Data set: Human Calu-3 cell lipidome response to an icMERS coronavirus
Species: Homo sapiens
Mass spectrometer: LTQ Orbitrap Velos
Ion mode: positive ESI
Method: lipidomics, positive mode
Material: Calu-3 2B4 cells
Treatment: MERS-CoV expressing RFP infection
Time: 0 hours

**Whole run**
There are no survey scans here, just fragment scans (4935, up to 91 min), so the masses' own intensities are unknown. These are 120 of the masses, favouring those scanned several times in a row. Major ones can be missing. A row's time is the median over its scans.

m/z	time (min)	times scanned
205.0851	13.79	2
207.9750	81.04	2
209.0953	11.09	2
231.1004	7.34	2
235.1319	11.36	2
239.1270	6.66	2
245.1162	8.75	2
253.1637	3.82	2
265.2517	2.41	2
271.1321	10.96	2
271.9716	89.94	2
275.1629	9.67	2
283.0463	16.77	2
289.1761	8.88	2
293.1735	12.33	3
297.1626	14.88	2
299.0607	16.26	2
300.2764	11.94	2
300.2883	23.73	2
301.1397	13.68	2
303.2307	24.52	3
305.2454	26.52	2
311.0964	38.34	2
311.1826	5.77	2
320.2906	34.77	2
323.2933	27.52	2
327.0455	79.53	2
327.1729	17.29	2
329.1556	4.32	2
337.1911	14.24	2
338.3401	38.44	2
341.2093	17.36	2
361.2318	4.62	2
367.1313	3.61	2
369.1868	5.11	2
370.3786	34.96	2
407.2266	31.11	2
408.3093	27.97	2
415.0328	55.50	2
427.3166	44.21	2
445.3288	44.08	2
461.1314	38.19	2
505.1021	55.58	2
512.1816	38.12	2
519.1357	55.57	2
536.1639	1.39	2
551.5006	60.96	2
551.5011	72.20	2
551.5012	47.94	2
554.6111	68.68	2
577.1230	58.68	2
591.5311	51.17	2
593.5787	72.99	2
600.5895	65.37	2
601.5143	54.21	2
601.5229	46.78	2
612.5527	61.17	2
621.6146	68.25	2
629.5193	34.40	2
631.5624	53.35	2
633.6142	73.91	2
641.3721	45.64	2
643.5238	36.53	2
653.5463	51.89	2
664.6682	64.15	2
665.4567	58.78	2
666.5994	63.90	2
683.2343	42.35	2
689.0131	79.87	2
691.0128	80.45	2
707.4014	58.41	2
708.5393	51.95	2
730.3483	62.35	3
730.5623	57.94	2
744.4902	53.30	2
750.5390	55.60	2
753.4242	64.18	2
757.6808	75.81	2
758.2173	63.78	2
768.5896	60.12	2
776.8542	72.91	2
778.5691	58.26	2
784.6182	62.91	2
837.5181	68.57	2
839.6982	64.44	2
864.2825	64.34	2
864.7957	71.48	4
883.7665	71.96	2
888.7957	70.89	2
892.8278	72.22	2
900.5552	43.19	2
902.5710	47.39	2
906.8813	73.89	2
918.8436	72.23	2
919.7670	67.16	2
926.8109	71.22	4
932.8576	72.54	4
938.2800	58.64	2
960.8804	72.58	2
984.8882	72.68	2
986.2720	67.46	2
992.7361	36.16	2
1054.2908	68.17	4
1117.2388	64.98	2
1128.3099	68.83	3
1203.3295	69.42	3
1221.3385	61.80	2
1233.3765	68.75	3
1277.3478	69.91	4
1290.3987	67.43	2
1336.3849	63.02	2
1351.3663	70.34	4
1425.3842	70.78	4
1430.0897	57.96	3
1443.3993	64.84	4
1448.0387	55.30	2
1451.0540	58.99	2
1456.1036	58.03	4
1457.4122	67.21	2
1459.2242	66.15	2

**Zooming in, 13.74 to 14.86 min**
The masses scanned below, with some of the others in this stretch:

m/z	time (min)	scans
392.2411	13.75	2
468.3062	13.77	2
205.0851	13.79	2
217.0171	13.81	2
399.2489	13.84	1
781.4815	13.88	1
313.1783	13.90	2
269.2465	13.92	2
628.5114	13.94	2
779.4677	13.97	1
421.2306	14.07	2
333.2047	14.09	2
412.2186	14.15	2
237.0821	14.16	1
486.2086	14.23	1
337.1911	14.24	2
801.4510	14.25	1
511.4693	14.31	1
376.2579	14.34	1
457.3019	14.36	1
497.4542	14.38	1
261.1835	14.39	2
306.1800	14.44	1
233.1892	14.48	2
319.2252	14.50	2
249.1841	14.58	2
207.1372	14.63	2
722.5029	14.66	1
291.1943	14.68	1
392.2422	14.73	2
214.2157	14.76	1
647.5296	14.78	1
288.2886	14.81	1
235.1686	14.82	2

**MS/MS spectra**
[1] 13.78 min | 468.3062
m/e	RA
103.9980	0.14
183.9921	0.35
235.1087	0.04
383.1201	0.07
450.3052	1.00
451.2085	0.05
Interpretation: Ion formula probably C22H47NO7P+. A better scan would help confirm this. Some main peaks are unassigned, so the spectrum may be mixed.

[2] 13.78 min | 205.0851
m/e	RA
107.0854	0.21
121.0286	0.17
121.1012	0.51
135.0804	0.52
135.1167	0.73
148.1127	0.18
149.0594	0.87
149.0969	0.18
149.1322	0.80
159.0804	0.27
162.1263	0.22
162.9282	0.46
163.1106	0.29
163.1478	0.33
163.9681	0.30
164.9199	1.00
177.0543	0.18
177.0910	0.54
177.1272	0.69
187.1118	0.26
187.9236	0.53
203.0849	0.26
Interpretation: Ion formula C12H13O3+; adduct and structure open. A better scan would help confirm this.

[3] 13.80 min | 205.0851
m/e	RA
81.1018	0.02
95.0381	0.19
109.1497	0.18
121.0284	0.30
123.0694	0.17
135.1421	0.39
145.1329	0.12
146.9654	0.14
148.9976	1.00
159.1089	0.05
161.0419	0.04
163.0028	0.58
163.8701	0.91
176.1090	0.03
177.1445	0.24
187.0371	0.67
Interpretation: Ion formula C12H13O3+; adduct and structure open. A better scan would help confirm this. Some main peaks are unassigned, so the spectrum may be mixed.

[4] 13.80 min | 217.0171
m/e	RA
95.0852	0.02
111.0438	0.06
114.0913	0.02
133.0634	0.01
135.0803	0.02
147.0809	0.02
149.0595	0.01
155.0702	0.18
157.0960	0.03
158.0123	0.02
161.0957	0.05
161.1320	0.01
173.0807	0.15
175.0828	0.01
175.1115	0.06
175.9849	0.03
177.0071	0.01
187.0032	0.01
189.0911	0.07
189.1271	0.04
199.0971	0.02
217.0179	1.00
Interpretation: Small ions: 111.0438 C6H7O2+.

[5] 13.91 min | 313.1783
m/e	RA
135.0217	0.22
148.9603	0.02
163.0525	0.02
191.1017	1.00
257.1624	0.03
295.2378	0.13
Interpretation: Ion formula C20H25O3+; adduct and structure open. A better scan would help confirm this. Some main peaks are unassigned, so the spectrum may be mixed.

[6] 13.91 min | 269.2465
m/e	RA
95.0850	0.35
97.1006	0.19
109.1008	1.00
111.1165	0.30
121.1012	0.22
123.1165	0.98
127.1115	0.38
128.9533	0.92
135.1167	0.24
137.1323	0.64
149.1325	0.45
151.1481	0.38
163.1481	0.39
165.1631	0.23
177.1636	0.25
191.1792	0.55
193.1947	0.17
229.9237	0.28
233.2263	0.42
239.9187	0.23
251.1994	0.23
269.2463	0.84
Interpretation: Likely formula C17H32O2 ([M+H]+, ion C17H33O2+).
Peaks:
269.2463 precursor
233.2263 C17H29+ (2 H2O lost)
193.1947 C14H25+ (C3H8O2 lost)
191.1792 C14H23+
165.1631 C12H21+
151.1481 C11H19+
137.1323 C10H17+
135.1167 C10H15+
127.1115 C8H15O+
123.1165 C9H15+
121.1012 C9H13+
111.1165 C8H15+
109.1008 C8H13+
97.1006 C7H13+
95.0850 C7H11+

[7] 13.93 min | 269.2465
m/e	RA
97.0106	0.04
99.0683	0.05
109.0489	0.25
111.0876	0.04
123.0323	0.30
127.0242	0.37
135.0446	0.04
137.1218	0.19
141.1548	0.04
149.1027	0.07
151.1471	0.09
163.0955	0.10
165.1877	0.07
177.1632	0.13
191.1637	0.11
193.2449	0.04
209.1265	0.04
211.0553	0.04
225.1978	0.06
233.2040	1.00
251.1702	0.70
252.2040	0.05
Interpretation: Ion formula C17H33O2+; adduct and structure open. A better scan would help confirm this. Some main peaks are unassigned, so the spectrum may be mixed.

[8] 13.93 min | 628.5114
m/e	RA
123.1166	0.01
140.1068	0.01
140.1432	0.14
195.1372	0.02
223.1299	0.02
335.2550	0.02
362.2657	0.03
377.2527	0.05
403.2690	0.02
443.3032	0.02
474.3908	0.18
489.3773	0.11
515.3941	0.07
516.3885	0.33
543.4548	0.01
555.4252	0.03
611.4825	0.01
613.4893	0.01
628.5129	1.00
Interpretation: Candidate ion formulas, none certain: C36H70NO7+ 0.86. Assuming C36H70NO7+: assigned ions: 555.4252 C32H59O7+, 516.3885 C28H54NO7+, 515.3941 C29H55O7+, 489.3773 C27H53O7+, 403.2690 C21H39O7+, 377.2527 C19H37O7+, 195.1372 C12H19O2+.

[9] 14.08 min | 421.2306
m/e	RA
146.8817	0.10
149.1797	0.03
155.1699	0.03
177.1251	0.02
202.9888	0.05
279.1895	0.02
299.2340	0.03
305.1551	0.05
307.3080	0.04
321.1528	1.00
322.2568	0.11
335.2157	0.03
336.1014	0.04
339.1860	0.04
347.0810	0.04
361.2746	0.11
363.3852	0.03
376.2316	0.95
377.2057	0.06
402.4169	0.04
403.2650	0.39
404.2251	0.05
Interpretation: Ion formula C18H39NaO7P+; adduct and structure open. A better scan would help confirm this.

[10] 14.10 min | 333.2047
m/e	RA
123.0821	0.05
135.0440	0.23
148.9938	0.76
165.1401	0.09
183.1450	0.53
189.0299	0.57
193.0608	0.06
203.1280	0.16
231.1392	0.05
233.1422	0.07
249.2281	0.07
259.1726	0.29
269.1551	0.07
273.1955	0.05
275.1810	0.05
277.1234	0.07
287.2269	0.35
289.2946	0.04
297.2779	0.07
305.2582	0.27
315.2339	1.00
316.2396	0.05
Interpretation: Ion formula probably C20H29O4+. Some main peaks are unassigned, so the spectrum may be mixed.

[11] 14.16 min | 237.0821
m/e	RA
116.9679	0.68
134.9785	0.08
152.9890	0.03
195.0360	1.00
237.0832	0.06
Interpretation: Reads as inorganic or metal-containing ion.

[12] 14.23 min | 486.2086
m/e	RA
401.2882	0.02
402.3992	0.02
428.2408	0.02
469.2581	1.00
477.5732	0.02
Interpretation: Ion formula probably C26H32NO8+. A better scan would help confirm this. Some main peaks are unassigned, so the spectrum may be mixed.

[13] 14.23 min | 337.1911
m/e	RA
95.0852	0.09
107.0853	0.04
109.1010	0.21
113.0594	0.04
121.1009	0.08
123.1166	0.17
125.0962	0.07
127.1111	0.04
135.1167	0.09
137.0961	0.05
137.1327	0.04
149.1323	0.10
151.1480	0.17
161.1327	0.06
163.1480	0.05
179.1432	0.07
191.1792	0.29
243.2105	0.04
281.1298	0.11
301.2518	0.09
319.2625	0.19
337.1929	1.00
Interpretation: Neutral losses: C4H8 to 281.1298. Small ions: 163.1480 C12H19+, 161.1327 C12H17+, 151.1480 C11H19+, 149.1323 C11H17+, 137.1327 C10H17+, 137.0961 C9H13O+, 135.1167 C10H15+, 125.0962 C8H13O+, 123.1166 C9H15+, 121.1009 C9H13+, 113.0594 C6H9O2+, 109.1010 C8H13+, 107.0853 C8H11+, 95.0852 C7H11+.

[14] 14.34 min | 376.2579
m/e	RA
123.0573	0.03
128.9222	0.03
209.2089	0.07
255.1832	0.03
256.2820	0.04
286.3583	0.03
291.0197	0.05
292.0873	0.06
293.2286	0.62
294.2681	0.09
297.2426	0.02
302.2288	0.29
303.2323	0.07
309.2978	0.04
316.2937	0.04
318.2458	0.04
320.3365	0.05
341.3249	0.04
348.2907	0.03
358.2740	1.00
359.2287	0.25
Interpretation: Ion formula C21H34N3O3+; adduct and structure open. A better scan would help confirm this.

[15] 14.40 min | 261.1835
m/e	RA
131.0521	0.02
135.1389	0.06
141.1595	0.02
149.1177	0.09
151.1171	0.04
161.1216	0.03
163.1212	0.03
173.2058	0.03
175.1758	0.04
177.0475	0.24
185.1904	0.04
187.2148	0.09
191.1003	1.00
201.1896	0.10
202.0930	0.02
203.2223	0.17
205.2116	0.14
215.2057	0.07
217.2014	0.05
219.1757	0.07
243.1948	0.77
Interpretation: Ion formula C17H25O2+; adduct and structure open. A better scan would help confirm this. Some main peaks are unassigned, so the spectrum may be mixed.

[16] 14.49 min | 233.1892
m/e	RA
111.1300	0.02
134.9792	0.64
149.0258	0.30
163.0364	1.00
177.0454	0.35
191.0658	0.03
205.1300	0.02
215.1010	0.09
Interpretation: Ion formula C16H25O+; adduct and structure open. A better scan would help confirm this. Some main peaks are unassigned, so the spectrum may be mixed.

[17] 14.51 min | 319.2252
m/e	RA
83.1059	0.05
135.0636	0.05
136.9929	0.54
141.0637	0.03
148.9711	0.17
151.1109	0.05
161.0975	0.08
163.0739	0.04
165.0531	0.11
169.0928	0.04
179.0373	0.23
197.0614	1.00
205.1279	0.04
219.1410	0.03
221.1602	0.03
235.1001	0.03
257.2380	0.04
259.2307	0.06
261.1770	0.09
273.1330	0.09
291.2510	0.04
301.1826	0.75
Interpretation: Ion formula probably C20H31O3+. Some main peaks are unassigned, so the spectrum may be mixed.

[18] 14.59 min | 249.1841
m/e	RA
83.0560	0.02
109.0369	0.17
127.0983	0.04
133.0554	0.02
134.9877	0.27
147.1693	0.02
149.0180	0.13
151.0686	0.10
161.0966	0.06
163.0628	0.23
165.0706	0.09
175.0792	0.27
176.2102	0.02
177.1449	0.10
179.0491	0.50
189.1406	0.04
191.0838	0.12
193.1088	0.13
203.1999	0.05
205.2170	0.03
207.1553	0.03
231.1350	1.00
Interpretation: Ion formula C16H25O2+; adduct and structure open. A better scan would help confirm this. Some main peaks are unassigned, so the spectrum may be mixed.

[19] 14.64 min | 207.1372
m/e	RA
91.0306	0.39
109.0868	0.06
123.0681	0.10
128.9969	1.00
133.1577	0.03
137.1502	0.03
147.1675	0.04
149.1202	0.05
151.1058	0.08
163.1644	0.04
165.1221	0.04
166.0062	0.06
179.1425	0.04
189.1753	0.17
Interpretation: Ion formula C13H19O2+; adduct and structure open. A better scan would help confirm this. Some main peaks are unassigned, so the spectrum may be mixed.

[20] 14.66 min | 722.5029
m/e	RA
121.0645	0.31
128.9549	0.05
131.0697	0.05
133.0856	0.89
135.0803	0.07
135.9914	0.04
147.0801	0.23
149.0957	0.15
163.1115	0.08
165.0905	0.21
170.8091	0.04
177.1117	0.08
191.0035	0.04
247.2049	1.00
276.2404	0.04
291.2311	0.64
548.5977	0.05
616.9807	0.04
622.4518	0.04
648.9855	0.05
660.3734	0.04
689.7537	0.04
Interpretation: [M+NH4]+ of C37H68O12; a weak lead is CCCCCCCCCc1ccc(OCCOCCOCCOCCOCCOCCOCCOCCOCCOCCOCCO)cc1 or something close to it. Class: Phenol ethers.
Peaks:
622.4518 C32H64NO10+
291.2311 C19H31O2+
247.2049 C17H27O+
177.1117 C8H17O4+
165.0905 C10H13O2+
163.1115 C11H15O+
149.0957 C10H13O+
147.0801 C10H11O+
135.0803 C9H11O+
133.0856 C6H13O3+
131.0697 C6H11O3+
121.0645 C8H9O+
Possible structures for C37H68O12 [M+NH4]+ (probability):
CCCCCCCCCc1ccc(OCCOCCOCCOCCOCCOCCOCCOCCOCCOCCOCCO)cc1: 0.39
CCCCCCC(C)(C)c1ccc(OCCOCCOCCOCCOCCOCCOCCOCCOCCOCCOCCO)cc1: 0.05
CCC(C)CCC(CC)c1ccc(OCCOCCOCCOCCOCCOCCOCCOCCOCCOCCOCCO)cc1: 0.05
CCCCCC(C)(CC)c1ccc(OCCOCCOCCOCCOCCOCCOCCOCCOCCOCCOCCO)cc1: 0.04
none of these: 0.47

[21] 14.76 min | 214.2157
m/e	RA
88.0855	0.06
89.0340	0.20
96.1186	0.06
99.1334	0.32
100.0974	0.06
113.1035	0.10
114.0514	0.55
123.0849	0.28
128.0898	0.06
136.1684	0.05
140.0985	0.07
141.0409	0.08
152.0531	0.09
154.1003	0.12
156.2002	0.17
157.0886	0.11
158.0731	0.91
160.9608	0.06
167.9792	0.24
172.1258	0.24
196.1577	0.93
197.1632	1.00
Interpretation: Ion formula probably C13H28NO+. A better scan would help confirm this. Some main peaks are unassigned, so the spectrum may be mixed.

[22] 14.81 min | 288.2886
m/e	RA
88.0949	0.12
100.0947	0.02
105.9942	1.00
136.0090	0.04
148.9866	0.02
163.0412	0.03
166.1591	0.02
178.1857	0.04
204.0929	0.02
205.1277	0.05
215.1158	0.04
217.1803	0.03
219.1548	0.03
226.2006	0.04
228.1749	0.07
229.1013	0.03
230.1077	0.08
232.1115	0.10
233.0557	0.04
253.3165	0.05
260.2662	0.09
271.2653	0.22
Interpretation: Ion formula probably C17H38NO2+. Some main peaks are unassigned, so the spectrum may be mixed.

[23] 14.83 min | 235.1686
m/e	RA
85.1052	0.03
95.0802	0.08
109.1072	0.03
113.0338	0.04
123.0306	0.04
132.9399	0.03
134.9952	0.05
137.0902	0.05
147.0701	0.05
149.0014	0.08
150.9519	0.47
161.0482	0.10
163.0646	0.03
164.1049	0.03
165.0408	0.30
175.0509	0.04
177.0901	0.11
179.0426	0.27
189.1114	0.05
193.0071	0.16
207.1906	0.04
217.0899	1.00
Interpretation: Ion formula C15H23O2+; adduct and structure open. A better scan would help confirm this. Some main peaks are unassigned, so the spectrum may be mixed.

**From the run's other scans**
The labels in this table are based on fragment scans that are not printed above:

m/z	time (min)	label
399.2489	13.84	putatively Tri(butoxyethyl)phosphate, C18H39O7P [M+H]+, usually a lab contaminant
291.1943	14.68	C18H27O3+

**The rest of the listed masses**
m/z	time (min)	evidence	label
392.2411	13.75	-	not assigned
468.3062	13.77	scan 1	tentatively C22H47NO7P+ (the spectrum may be mixed)
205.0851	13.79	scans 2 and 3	probably C12H13O3+
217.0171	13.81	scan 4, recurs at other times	not assigned (perhaps background, or a peak's tail)
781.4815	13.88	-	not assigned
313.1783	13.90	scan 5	probably C20H25O3+ (the spectrum may be mixed)
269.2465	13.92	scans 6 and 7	probably C17H32O2 [M+H]+
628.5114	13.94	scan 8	not assigned
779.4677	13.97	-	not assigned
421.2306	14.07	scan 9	probably C18H39NaO7P+
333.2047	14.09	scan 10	tentatively C20H29O4+ (the spectrum may be mixed)
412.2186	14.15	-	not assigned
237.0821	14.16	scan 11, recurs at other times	probably an inorganic or metal-containing ion (perhaps background, or a peak's tail)
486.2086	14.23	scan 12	tentatively C26H32NO8+ (the spectrum may be mixed)
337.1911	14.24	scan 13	not assigned
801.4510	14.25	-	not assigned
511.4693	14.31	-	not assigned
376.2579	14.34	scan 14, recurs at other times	probably C21H34N3O3+ (perhaps background, or a peak's tail)
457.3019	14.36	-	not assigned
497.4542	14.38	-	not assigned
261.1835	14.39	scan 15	probably C17H25O2+ (the spectrum may be mixed)
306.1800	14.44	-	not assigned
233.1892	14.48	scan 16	probably C16H25O+ (the spectrum may be mixed)
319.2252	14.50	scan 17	tentatively C20H31O3+ (the spectrum may be mixed)
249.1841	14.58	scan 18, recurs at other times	probably C16H25O2+ (the spectrum may be mixed) (perhaps background, or a peak's tail)
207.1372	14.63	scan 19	probably C13H19O2+ (the spectrum may be mixed)
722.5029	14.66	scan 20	tentatively CCCCCCCCCc1ccc(OCCOCCOCCOCCOCCOCCOCCOCCOCCOCCOCCO)cc1 or an isomer, C37H68O12 [M+NH4]+, usually a lab contaminant
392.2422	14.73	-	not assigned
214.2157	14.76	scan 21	tentatively C13H28NO+ (the spectrum may be mixed)
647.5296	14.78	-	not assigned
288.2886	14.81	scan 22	tentatively C17H38NO2+ (the spectrum may be mixed)
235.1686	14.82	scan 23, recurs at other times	probably C15H23O2+ (the spectrum may be mixed) (perhaps background, or a peak's tail)